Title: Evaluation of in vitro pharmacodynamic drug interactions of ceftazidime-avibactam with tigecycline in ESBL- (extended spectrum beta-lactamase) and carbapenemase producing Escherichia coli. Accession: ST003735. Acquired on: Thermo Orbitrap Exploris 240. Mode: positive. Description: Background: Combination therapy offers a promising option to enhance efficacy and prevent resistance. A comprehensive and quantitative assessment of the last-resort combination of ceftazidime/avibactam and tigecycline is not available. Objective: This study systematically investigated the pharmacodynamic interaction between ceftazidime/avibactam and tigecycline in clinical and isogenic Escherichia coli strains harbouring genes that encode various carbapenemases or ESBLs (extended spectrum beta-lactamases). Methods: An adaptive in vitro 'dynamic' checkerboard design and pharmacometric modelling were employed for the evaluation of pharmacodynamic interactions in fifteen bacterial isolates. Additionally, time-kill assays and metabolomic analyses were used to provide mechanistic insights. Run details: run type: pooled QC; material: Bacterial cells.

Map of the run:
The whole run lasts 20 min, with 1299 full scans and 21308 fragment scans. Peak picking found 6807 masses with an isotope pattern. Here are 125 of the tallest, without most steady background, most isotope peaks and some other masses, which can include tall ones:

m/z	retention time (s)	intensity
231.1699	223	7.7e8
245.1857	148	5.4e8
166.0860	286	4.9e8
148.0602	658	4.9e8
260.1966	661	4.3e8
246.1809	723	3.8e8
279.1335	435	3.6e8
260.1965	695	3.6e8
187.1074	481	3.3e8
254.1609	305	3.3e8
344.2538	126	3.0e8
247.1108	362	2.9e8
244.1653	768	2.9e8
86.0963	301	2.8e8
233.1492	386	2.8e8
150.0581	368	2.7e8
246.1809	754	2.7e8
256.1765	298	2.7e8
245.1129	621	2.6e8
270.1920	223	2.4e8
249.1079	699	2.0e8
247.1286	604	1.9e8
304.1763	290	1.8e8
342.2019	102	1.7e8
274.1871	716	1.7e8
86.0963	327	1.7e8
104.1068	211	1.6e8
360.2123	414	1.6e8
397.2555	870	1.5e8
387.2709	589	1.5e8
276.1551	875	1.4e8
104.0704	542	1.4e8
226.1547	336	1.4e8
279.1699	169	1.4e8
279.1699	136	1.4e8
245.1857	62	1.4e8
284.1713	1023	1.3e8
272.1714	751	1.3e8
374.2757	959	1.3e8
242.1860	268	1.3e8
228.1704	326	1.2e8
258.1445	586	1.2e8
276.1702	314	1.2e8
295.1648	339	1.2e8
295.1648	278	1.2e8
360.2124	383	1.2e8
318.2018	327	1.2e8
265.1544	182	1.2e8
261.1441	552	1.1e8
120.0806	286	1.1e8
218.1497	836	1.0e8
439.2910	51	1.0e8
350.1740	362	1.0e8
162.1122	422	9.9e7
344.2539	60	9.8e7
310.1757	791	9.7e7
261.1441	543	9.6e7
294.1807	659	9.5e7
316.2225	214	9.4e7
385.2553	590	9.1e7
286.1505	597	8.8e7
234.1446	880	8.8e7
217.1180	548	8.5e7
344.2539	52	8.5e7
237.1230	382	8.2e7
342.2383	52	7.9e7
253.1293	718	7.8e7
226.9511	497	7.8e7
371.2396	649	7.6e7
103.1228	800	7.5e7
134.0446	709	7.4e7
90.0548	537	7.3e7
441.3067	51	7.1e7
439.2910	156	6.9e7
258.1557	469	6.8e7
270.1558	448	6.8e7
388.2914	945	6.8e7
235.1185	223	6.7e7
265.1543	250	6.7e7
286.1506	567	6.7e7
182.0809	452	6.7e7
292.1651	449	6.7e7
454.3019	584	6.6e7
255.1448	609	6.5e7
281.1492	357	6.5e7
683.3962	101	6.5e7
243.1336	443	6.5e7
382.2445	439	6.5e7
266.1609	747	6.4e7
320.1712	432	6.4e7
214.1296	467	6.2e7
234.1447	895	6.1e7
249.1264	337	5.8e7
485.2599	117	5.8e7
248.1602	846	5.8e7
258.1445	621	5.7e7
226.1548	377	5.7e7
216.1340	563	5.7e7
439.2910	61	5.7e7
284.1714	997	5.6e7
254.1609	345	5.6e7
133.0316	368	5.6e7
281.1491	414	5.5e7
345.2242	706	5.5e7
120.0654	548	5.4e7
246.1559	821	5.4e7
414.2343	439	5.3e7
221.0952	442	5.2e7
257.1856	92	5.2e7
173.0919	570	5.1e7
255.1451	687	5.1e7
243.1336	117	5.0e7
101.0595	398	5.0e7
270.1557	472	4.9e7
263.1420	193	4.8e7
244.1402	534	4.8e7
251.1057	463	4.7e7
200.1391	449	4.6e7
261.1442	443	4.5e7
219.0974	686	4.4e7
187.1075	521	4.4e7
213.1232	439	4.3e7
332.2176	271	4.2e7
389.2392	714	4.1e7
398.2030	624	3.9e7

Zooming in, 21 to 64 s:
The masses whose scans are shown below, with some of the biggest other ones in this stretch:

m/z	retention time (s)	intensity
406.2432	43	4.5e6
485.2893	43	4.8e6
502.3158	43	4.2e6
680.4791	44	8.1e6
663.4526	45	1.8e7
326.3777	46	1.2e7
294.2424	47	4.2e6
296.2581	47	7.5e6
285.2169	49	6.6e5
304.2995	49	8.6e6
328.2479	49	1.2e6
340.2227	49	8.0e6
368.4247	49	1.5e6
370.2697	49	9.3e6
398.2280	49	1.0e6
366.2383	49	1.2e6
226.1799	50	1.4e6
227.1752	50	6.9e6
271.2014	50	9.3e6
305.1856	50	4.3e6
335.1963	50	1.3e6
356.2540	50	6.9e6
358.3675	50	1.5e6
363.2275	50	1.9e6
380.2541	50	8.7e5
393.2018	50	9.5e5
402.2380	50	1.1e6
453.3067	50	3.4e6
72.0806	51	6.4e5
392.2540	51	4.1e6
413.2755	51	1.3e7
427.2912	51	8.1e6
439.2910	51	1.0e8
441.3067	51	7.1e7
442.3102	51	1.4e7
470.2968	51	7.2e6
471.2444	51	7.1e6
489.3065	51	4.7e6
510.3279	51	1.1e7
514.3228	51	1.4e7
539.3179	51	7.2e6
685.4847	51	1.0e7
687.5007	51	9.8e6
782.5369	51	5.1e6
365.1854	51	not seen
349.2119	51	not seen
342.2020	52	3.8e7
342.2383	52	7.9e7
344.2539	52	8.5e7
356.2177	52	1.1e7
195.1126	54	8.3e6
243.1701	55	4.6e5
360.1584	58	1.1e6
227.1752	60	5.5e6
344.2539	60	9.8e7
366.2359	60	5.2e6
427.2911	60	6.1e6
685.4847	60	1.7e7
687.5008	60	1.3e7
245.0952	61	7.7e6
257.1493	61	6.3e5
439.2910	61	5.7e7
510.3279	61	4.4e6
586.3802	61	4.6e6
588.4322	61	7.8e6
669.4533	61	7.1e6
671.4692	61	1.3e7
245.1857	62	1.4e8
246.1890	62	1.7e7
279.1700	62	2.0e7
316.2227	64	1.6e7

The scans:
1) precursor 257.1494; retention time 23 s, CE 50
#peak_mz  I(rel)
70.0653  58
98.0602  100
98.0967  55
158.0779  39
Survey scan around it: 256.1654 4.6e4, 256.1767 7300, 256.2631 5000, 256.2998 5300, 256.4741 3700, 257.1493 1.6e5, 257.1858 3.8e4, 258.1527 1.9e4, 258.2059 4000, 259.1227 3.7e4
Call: Ion formula probably C12H21N2O4+. Estimated probability 0.79. Class: Carboxylic acids and derivatives.
Annotated peaks:
  m/z 98.0967 C6H12N+ loss of C6H9NO4
  m/z 98.0602 C5H8NO+ loss of C7H13NO3
  m/z 70.0653 C4H8N+ loss of C8H13NO4

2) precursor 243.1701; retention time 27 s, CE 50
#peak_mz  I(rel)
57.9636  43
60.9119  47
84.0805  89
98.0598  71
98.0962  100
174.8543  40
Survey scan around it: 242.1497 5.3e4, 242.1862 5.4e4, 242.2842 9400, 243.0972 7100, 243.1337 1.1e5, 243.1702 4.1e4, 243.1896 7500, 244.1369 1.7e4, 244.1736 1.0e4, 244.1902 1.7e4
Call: The ion is C12H23N2O3+. Estimated probability 1.00.
Annotated peaks:
  m/z 98.0962 C6H12N+ loss of C6H11NO3
  m/z 98.0598 C5H8NO+ loss of C7H15NO2
  m/z 84.0805 C5H10N+ loss of C7H13NO3

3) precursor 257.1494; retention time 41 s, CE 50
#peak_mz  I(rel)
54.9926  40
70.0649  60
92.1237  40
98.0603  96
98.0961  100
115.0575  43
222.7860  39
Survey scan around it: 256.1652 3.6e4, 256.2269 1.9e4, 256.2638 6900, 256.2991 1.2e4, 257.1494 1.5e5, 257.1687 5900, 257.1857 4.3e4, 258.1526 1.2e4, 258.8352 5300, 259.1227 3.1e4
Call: The ion is C12H21N2O4+. Estimated probability 0.90.
Annotated peaks:
  m/z 98.0961 C6H12N+ loss of C6H9NO4
  m/z 98.0603 C5H8NO+ loss of C7H13NO3
  m/z 70.0649 C4H8N+ loss of C8H13NO4

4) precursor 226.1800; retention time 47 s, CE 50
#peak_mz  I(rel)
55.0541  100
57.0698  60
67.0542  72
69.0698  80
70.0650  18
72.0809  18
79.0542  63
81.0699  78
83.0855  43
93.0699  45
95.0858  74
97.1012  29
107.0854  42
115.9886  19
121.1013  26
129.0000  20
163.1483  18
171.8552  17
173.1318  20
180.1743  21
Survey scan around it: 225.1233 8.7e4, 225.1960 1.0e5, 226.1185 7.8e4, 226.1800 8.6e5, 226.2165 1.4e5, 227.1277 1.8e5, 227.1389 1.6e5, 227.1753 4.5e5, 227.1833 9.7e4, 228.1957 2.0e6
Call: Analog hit: FA 13:1;O2 | [M+H-H2O]+ | delta -0.9840 | +HN -O. (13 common, 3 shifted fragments) That gives C13H24NO2+. Reads as O replaced by NH (such as acid to amide). The scaffold is a hypothesis.
Annotated peaks:
  m/z 180.1743 C12H22N+ loss of CH2O2
  m/z 163.1483 C12H19+ loss of CH5NO2
  m/z 121.1013 C9H13+ loss of C4H11NO2
  m/z 107.0854 C8H11+ loss of C5H13NO2
  m/z 97.1012 C7H13+ loss of C6H11NO2
  m/z 95.0858 C7H11+ loss of C6H13NO2
  m/z 93.0699 C7H9+ loss of C6H15NO2
  m/z 83.0855 C6H11+ loss of C7H13NO2
  m/z 81.0699 C6H9+ loss of C7H15NO2
  m/z 79.0542 C6H7+ loss of C7H17NO2
  m/z 72.0809 C4H10N+ loss of C9H14O2
  m/z 70.0650 C4H8N+ loss of C9H16O2
  m/z 69.0698 C5H9+ loss of C8H15NO2
  m/z 67.0542 C5H7+ loss of C8H17NO2
  m/z 57.0698 C4H9+ loss of C9H15NO2
  m/z 55.0541 C4H7+ loss of C9H17NO2

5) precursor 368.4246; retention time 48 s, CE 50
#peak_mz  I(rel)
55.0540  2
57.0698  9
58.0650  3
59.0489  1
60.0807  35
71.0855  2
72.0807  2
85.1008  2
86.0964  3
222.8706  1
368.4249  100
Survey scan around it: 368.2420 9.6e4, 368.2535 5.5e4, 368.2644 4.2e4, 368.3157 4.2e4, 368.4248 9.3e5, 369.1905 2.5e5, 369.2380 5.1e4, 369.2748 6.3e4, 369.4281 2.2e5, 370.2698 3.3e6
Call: The ion is C25H54N+. Estimated probability 0.99. Class: Organonitrogen compounds.
Annotated peaks:
  m/z 368.4249 C25H54N+ (precursor)
  m/z 86.0964 C5H12N+
  m/z 85.1008 C6H13+
  m/z 72.0807 C4H10N+
  m/z 71.0855 C5H11+
  m/z 60.0807 C3H10N+
  m/z 58.0650 C3H8N+
  m/z 57.0698 C4H9+
  m/z 55.0540 C4H7+

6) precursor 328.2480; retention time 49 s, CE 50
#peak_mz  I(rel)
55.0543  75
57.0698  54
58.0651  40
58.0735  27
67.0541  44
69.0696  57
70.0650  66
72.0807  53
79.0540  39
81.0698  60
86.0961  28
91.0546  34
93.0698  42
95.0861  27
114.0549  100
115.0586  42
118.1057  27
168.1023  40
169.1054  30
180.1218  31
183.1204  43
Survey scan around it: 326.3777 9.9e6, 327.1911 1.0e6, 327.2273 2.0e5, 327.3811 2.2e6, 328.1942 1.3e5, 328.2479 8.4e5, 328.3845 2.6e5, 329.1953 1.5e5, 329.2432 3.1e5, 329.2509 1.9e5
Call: The ion is C18H34NO4+. Estimated probability 1.00.
Annotated peaks:
  m/z 168.1023 C9H14NO2+ loss of C9H20O2
  m/z 114.0549 C5H8NO2+
  m/z 95.0861 C7H11+
  m/z 93.0698 C7H9+
  m/z 91.0546 C7H7+
  m/z 86.0961 C5H12N+
  m/z 81.0698 C6H9+
  m/z 79.0540 C6H7+
  m/z 72.0807 C4H10N+
  m/z 70.0650 C4H8N+
  m/z 69.0696 C5H9+
  m/z 67.0541 C5H7+
  m/z 58.0651 C3H8N+
  m/z 57.0698 C4H9+
  m/z 55.0543 C4H7+
Chance of each structure for C18H33NO4 [M+H]+:
  10-nitrooleic acid, CCCCCCCCC(=CCCCCCCCC(=O)O)[N+](=O)[O-] 0.28
  9-nitrooctadecenoic acid, CCCCCCCCC=C(CCCCCCCC(=O)O)[N+](=O)[O-] 0.07
  something else 0.65

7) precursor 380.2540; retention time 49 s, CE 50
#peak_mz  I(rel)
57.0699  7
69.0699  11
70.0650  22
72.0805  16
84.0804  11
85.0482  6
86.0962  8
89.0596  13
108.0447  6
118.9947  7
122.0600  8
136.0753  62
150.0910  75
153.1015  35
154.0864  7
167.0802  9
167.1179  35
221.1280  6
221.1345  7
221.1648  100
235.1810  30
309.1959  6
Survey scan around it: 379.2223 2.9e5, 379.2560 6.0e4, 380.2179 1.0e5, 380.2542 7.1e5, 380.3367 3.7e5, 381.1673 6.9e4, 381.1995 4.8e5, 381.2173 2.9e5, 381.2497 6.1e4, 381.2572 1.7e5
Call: Ion formula probably C20H34N3O4+. Estimated probability 0.68.
Annotated peaks:
  m/z 309.1959 C20H25N2O+
  m/z 235.1810 C14H23N2O+ loss of C6H11NO3
  m/z 221.1648 C13H21N2O+ loss of C7H13NO3
  m/z 221.1280 C12H17N2O2+ loss of C8H17NO2
  m/z 167.1179 C9H15N2O+
  m/z 154.0864 C8H12NO2+
  m/z 153.1015 C8H13N2O+
  m/z 150.0910 C9H12NO+
  m/z 136.0753 C8H10NO+
  m/z 122.0600 C7H8NO+
  m/z 108.0447 C6H6NO+
  m/z 86.0962 C5H12N+
  m/z 84.0804 C5H10N+
  m/z 72.0805 C4H10N+
  m/z 70.0650 C4H8N+
  m/z 69.0699 C5H9+
  m/z 57.0699 C4H9+

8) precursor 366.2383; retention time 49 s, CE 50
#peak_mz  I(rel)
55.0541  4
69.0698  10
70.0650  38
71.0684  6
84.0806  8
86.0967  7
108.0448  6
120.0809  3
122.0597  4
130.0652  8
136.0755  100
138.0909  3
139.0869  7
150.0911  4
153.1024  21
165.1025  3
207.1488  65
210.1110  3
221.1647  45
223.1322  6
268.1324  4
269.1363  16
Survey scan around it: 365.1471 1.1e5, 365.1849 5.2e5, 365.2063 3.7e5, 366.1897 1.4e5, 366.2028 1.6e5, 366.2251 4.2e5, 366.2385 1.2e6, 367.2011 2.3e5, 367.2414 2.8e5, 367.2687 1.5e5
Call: Ion formula probably C19H32N3O4+. Another ion of the same compound would help confirm this. Estimated probability 0.83.
Annotated peaks:
  m/z 269.1363 C12H19N3O4+•
  m/z 223.1322 C13H19O3+ loss of C6H13N3O
  m/z 221.1647 C13H21N2O+ loss of C6H11NO3
  m/z 207.1488 C12H19N2O+ loss of C7H13NO3
  m/z 153.1024 C8H13N2O+
  m/z 139.0869 C7H11N2O+
  m/z 136.0755 C8H10NO+
  m/z 130.0652 C9H8N+
  m/z 122.0597 C7H8NO+
  m/z 108.0448 C6H6NO+
  m/z 86.0967 C5H12N+
  m/z 84.0806 C5H10N+
  m/z 70.0650 C4H8N+
  m/z 69.0698 C5H9+
  m/z 55.0541 C4H7+

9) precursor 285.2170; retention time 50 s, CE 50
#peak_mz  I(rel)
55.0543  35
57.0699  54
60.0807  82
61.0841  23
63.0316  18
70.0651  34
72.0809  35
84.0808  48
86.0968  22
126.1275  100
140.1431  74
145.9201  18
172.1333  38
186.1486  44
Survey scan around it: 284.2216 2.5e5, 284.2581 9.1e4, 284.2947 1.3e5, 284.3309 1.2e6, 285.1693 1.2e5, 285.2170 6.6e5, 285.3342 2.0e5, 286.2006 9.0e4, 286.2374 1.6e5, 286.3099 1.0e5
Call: Ion formula probably C15H29N2O3+. Estimated probability 0.64.
Annotated peaks:
  m/z 186.1486 C10H20NO2+ loss of C5H9NO
  m/z 172.1333 C9H18NO2+ loss of C6H11NO
  m/z 140.1431 C9H18N+ loss of C6H11NO3
  m/z 126.1275 C8H16N+ loss of C7H13NO3
  m/z 86.0968 C5H12N+ loss of C10H17NO3
  m/z 84.0808 C5H10N+
  m/z 72.0809 C4H10N+
  m/z 70.0651 C4H8N+
  m/z 60.0807 C3H10N+
  m/z 57.0699 C4H9+
  m/z 55.0543 C4H7+

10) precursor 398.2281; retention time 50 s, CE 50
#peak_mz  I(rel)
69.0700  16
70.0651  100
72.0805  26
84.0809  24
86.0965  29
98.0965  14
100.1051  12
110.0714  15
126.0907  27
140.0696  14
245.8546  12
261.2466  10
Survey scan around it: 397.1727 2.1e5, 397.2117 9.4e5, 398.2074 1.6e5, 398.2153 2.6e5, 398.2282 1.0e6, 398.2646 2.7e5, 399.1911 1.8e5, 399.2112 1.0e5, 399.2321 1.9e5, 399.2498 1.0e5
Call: Ion formula probably C19H32N3O6+. Another ion of the same compound would help confirm this. Estimated probability 0.80.
Annotated peaks:
  m/z 140.0696 C7H10NO2+
  m/z 126.0907 C7H12NO+
  m/z 110.0714 C5H8N3+
  m/z 98.0965 C6H12N+
  m/z 86.0965 C5H12N+
  m/z 84.0809 C5H10N+
  m/z 72.0805 C4H10N+
  m/z 70.0651 C4H8N+
  m/z 69.0700 C5H9+

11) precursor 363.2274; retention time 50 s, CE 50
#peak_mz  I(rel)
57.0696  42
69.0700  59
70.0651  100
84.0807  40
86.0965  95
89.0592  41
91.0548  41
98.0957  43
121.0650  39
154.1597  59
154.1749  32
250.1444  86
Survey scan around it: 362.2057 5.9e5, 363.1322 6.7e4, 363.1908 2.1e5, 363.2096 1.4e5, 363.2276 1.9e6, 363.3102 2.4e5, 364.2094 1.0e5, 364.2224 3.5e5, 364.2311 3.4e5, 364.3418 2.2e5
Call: Ion formula probably C20H31N2O4+. Estimated probability 0.88.
Annotated peaks:
  m/z 250.1444 C14H20NO3+ loss of C6H11NO
  m/z 154.1597 C10H20N+
  m/z 121.0650 C8H9O+
  m/z 98.0957 C6H12N+
  m/z 91.0548 C7H7+
  m/z 86.0965 C5H12N+
  m/z 84.0807 C5H10N+
  m/z 70.0651 C4H8N+
  m/z 69.0700 C5H9+
  m/z 57.0696 C4H9+

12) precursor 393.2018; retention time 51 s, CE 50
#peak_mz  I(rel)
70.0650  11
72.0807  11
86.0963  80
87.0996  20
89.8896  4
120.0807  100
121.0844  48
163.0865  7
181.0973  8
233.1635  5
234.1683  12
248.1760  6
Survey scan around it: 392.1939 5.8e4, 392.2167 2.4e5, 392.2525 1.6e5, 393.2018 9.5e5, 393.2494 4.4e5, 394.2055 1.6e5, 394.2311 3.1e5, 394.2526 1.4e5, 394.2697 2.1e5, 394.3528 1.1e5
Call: Low-mass fragments fit 120.0807 C8H10N+, 86.0963 C5H12N+, 72.0807 C4H10N+, 70.0650 C4H8N+. Commonly read as 120.0807 (phenylalanine immonium), 86.0963 (leucine or isoleucine immonium), though other structures fit. No confident formula. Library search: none.

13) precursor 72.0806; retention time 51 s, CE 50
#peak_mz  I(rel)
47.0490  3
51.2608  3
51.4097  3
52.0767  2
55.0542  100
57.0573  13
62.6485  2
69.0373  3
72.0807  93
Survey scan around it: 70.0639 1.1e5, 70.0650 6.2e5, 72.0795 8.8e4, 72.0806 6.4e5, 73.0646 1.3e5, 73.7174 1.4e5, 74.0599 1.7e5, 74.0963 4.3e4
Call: The ion is C4H10N+. Estimated probability 1.00.
Annotated peaks:
  m/z 72.0807 C4H10N+ (precursor)
  m/z 55.0542 C4H7+ loss of NH3

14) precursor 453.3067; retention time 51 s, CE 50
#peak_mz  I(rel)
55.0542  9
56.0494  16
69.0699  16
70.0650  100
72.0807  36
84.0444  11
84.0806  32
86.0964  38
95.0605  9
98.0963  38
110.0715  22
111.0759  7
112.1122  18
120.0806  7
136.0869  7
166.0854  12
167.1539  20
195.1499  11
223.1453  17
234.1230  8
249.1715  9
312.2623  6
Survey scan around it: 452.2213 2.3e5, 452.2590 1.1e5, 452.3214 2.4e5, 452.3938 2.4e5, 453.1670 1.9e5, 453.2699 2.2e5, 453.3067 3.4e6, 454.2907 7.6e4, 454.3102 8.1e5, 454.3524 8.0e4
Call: Formula candidates: C23H41N4O5+, score 0.68. The first would be C23H40N4O5 as [M+H]+. Under C23H41N4O5+: assigned product ions: 249.1715 C13H21N4O+, 234.1230 C12H16N3O2+, 195.1499 C11H19N2O+, 167.1539 C10H19N2+, 166.0854 C9H12NO2+, 136.0869 C7H10N3+, 120.0806 C8H10N+, 112.1122 C7H14N+, 110.0715 C5H8N3+, 98.0963 C6H12N+, 95.0605 C5H7N2+, 86.0964 C5H12N+, 84.0806 C5H10N+, 84.0444 C4H6NO+, 72.0807 C4H10N+, 70.0650 C4H8N+, 69.0699 C5H9+, 56.0494 C3H6N+, 55.0542 C4H7+. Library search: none.

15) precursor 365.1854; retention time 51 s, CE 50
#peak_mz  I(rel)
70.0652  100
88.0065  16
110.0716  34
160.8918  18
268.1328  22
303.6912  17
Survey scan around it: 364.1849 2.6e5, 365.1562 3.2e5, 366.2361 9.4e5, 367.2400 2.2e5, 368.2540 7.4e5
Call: Ion C22H25N2O3+, likely [M+H]+ of C22H24N2O3; structure open. A better scan would help confirm this. Estimated probability 0.77.
Annotated peaks:
  m/z 268.1328 C17H18NO2+ loss of C5H7NO
  m/z 70.0652 C4H8N+

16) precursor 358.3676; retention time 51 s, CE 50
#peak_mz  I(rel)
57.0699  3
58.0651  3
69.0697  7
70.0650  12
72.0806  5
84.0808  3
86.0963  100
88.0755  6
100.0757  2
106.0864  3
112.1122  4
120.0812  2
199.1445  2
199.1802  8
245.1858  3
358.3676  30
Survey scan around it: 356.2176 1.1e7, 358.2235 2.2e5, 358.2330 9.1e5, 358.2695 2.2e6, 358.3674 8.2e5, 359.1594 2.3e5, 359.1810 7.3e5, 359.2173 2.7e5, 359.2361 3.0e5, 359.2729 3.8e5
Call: The ion is C22H48NO2+. A better scan would help confirm this. Estimated probability 0.98. The spectrum may be mixed.
Annotated peaks:
  m/z 358.3676 C22H48NO2+ (precursor)
  m/z 112.1122 C7H14N+
  m/z 88.0755 C4H10NO+
  m/z 86.0963 C5H12N+
  m/z 72.0806 C4H10N+
  m/z 70.0650 C4H8N+
  m/z 69.0697 C5H9+

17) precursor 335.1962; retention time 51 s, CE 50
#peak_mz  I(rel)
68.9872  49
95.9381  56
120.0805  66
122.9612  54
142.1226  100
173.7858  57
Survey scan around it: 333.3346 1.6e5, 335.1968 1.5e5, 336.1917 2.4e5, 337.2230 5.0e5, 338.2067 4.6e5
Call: Ion formula probably C18H27N2O4+. Much of the strong signal is not assigned to this ion.

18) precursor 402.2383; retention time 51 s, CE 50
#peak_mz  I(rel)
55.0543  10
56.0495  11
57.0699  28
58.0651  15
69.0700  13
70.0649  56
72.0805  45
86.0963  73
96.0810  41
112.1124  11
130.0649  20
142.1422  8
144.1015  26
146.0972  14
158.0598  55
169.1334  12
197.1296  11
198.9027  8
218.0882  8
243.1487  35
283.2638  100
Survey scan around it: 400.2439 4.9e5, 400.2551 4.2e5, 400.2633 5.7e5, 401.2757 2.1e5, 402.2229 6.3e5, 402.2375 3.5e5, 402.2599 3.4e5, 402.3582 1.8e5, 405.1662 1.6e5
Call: Low-mass fragments fit 169.1334 C9H17N2O+, 144.1015 C7H14NO2+, 130.0649 C9H8N+, 112.1124 C7H14N+, 96.0810 C6H10N+, 86.0963 C5H12N+, 72.0805 C4H10N+, 70.0649 C4H8N+, 69.0700 C5H9+, 58.0651 C3H8N+, 57.0699 C4H9+, 56.0495 C3H6N+, 55.0543 C4H7+. Commonly read as 130.0649 (indole methylene), 86.0963 (leucine or isoleucine immonium), 70.0649 (proline immonium), though other structures fit. No confident formula. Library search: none. The spectrum may be mixed.

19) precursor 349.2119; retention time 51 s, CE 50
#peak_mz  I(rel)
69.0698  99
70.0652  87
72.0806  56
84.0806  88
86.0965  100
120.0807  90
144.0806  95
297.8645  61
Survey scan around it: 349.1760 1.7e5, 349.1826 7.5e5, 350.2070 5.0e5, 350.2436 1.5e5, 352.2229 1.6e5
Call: Ion formula probably C19H29N2O4+. Estimated probability 0.85. Class: Carboxylic acids and derivatives.
Annotated peaks:
  m/z 144.0806 C10H10N+
  m/z 120.0807 C8H10N+
  m/z 86.0965 C5H12N+
  m/z 84.0806 C5H10N+
  m/z 72.0806 C4H10N+
  m/z 70.0652 C4H8N+
  m/z 69.0698 C5H9+
Chance of each structure for C19H28N2O4 [M+H]+:
  CCCC(=O)NC(CC(C)C)C(=O)NC(Cc1ccccc1)C(=O)O 0.32
  CCCC(=O)NC(C(=O)NC(Cc1ccccc1)C(=O)O)C(C)CC 0.09
  something else 0.59

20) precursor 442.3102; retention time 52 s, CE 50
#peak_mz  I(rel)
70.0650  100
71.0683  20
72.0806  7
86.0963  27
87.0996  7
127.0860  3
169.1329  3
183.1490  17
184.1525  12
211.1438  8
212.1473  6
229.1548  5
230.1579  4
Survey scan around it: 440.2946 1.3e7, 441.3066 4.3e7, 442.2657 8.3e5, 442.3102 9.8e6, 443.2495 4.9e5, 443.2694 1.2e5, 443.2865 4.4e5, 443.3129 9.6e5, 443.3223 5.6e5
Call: Ion C22H41N4O5+, likely [M+H]+ of C22H40N4O5; structure open. The selected precursor is its M+1 isotope peak. Estimated probability 0.92.

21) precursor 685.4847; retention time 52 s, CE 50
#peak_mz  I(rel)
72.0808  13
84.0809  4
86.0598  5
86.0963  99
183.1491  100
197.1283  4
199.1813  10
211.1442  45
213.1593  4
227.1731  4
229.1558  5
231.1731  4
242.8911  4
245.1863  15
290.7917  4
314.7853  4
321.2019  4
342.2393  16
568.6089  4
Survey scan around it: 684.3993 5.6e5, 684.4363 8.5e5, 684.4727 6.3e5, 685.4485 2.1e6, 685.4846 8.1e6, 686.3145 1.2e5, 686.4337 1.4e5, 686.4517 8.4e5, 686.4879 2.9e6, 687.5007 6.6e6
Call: Low-mass fragments fit 86.0963 C5H12N+, 86.0598 C4H8NO+, 72.0808 C4H10N+. Commonly read as 86.0963 (leucine or isoleucine immonium), though other structures fit. Formula candidates: C33H69N2O12+, score 0.15. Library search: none.

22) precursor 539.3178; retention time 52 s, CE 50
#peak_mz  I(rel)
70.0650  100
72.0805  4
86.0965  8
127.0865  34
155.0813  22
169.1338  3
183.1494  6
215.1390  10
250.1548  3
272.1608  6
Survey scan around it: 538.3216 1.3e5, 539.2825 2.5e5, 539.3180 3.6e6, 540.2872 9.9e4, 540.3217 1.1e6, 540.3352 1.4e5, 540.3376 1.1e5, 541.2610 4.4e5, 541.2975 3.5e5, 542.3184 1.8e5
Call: [M+H]+ of C25H42N6O7; a weak lead is CCC(C)C(NC(=O)C1CCCN1C(=O)CN)C(=O)NCC(=O)N1CCCC1C(=O)NC(C(=O)O)C(C)C or something close to it. Estimated probability 0.52.
Annotated peaks:
  m/z 272.1608 C12H22N3O4+
  m/z 215.1390 C10H19N2O3+
  m/z 183.1494 C10H19N2O+
  m/z 155.0813 C7H11N2O2+
  m/z 127.0865 C6H11N2O+
  m/z 86.0965 C5H12N+
  m/z 72.0805 C4H10N+
  m/z 70.0650 C4H8N+
Chance of each structure for C25H42N6O7 [M+H]+:
  CCC(C)C(NC(=O)C1CCCN1C(=O)CN)C(=O)NCC(=O)N1CCCC1C(=O)NC(C(=O)O)C(C)C 0.18
  CC(C)CC(NC(=O)C1CCCN1C(=O)CN)C(=O)NCC(=O)N1CCCC1C(=O)NC(C(=O)O)C(C)C (in silico) 0.05
  something else 0.77

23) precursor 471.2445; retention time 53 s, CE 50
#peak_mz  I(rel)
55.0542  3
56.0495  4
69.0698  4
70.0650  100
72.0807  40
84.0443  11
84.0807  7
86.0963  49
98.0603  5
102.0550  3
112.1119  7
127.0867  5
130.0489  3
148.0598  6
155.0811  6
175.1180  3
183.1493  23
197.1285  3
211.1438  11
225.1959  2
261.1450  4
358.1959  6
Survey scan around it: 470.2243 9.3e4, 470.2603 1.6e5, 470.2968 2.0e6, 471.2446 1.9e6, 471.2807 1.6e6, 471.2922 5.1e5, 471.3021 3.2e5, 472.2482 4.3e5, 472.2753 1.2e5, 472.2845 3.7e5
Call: Ion C21H35N4O8+, likely [M+H]+ of C21H34N4O8; structure open. Estimated probability 0.87. The spectrum may be mixed.
Annotated peaks:
  m/z 261.1450 C11H21N2O5+
  m/z 211.1438 C11H19N2O2+
  m/z 183.1493 C10H19N2O+
  m/z 155.0811 C7H11N2O2+
  m/z 148.0598 C5H10NO4+
  m/z 127.0867 C6H11N2O+
  m/z 112.1119 C7H14N+
  m/z 98.0603 C5H8NO+
  m/z 86.0963 C5H12N+
  m/z 84.0807 C5H10N+
  m/z 84.0443 C4H6NO+
  m/z 72.0807 C4H10N+
  m/z 70.0650 C4H8N+
  m/z 69.0698 C5H9+
  m/z 56.0495 C3H6N+
Chance of each structure for C21H34N4O8 [M+H]+:
  CCC(C)C(NC(=O)C1CCC(=O)N1)C(=O)NC(C(=O)NC(CCC(=O)O)C(=O)O)C(C)C (in silico) 0.15
  CC(C)CC(NC(=O)C1CCC(=O)N1)C(=O)NC(C(=O)NC(CCC(=O)O)C(=O)O)C(C)C (in silico) 0.03
  something else 0.82

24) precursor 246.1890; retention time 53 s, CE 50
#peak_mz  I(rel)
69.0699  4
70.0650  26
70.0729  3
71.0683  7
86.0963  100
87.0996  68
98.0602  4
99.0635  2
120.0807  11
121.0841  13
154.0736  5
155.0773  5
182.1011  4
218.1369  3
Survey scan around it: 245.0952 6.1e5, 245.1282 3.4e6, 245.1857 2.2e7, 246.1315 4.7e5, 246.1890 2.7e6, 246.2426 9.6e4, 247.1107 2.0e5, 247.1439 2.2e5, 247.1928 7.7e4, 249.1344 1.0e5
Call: The ion is C12H25N2O3+. The selected precursor is its M+1 isotope peak. Estimated probability 0.97.

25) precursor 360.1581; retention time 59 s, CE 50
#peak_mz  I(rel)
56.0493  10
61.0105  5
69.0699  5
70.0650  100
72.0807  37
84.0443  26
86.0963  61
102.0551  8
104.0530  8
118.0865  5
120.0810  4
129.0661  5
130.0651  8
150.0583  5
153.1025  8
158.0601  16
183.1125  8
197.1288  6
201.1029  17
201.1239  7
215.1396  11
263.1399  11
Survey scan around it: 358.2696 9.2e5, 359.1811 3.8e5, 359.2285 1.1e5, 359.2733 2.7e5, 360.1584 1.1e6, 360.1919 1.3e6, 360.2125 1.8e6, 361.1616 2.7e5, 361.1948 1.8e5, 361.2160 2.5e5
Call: Ion formula probably C15H26N3O5S+. Estimated probability 0.74. The spectrum may be mixed.
Annotated peaks:
  m/z 215.1396 C10H19N2O3+ loss of C5H7NO2S
  m/z 201.1239 C9H17N2O3+ loss of C6H9NO2S
  m/z 201.1029 C12H13N2O+
  m/z 197.1288 C10H17N2O2+ loss of C5H9NO3S
  m/z 183.1125 C9H15N2O2+ loss of C6H11NO3S
  m/z 158.0601 C10H8NO+
  m/z 153.1025 C8H13N2O+
  m/z 150.0583 C5H12NO2S+
  m/z 130.0651 C9H8N+
  m/z 129.0661 C5H9N2O2+
  m/z 120.0810 C8H10N+
  m/z 118.0865 C5H12NO2+
  m/z 104.0530 C4H10NS+
  m/z 102.0551 C4H8NO2+
  m/z 86.0963 C5H12N+
  m/z 84.0443 C4H6NO+
  m/z 72.0807 C4H10N+
  m/z 70.0650 C4H8N+
  m/z 69.0699 C5H9+
  m/z 61.0105 C2H5S+
  m/z 56.0493 C3H6N+

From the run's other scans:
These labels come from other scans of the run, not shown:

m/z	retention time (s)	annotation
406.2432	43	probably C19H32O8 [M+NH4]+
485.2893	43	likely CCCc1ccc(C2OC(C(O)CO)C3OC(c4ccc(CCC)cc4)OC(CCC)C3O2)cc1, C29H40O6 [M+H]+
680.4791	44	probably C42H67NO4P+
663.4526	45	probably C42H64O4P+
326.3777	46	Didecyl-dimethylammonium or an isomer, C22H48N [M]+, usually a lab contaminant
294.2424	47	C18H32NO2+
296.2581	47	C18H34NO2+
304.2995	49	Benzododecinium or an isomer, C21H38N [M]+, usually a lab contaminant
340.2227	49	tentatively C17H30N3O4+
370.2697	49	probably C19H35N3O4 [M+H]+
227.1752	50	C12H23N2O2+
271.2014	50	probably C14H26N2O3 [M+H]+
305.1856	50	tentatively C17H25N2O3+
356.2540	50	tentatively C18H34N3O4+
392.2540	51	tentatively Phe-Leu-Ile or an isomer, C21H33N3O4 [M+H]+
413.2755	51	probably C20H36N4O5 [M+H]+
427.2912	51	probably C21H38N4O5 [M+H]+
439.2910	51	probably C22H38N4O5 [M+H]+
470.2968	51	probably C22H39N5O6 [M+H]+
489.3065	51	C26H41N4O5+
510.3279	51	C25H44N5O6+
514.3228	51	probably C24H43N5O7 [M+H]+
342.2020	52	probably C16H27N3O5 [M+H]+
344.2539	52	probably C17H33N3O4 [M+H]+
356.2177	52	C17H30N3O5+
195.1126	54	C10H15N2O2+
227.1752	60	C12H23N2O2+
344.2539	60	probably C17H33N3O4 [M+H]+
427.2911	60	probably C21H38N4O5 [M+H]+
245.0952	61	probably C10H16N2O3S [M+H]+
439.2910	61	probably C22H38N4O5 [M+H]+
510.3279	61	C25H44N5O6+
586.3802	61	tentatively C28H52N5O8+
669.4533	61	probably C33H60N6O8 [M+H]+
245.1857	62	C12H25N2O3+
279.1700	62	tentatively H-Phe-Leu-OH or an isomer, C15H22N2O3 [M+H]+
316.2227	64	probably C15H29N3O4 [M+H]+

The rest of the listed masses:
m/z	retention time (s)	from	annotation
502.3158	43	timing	probably [M+NH4]+ of the molecule that gives 485.2893 (C29H40O6)
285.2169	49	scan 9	tentatively C15H29N2O3+
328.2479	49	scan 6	C18H34NO4+
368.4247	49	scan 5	C25H54N+
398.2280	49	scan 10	tentatively C19H32N3O6+
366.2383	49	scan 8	tentatively C19H32N3O4+
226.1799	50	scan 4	C13H24NO2+
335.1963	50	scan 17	tentatively C18H27N2O4+ (the spectrum may be mixed)
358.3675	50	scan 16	probably C22H48NO2+ (the spectrum may be mixed)
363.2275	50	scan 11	tentatively C20H31N2O4+
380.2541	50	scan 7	tentatively C20H34N3O4+
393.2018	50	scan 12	no label
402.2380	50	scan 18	no label
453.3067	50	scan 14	no label
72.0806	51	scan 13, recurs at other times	C4H10N+ (perhaps background, or a peak's tail)
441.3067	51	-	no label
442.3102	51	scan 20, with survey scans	probably an isotope peak of 441.3067
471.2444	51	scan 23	probably C21H34N4O8 [M+H]+ (the spectrum may be mixed)
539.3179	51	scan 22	tentatively CCC(C)C(NC(=O)C1CCCN1C(=O)CN)C(=O)NCC(=O)N1CCCC1C(=O)NC(C(=O)O)C(C)C or an isomer, C25H42N6O7 [M+H]+
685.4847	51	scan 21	no label
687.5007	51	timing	probably [2M+H]+ of the molecule that gives 344.2539 (C17H33N3O4)
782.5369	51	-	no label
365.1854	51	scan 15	probably C22H24N2O3 [M+H]+ (not in the survey scan, so doubtful)
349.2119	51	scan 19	tentatively C19H29N2O4+ (not in the survey scan, so doubtful)
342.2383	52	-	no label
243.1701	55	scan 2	C12H23N2O3+
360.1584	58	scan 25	tentatively C15H26N3O5S+ (the spectrum may be mixed)
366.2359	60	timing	probably [M+Na]+ of the molecule that gives 344.2539 (C17H33N3O4)
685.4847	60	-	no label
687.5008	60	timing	probably [2M+H]+ of the molecule that gives 344.2539 (C17H33N3O4)
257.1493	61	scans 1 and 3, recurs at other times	tentatively C12H21N2O4+ (perhaps background, or a peak's tail)
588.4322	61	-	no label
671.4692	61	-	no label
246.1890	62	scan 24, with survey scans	probably an isotope peak of 245.1857

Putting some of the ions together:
- At 43 s, 2 masses probably come from one molecule, likely CCCc1ccc(C2OC(C(O)CO)C3OC(c4ccc(CCC)cc4)OC(CCC)C3O2)cc1 (C29H40O6): 485.2893 [M+H]+ and 502.3158 [M+NH4]+.
- At 52 s, 2 masses probably come from one molecule, C17H33N3O4: 344.2539 [M+H]+ and 687.5007 [2M+H]+.
- At 60 s, 3 masses probably come from one molecule, C17H33N3O4: 344.2539 [M+H]+, 366.2359 [M+Na]+ and 687.5008 [2M+H]+.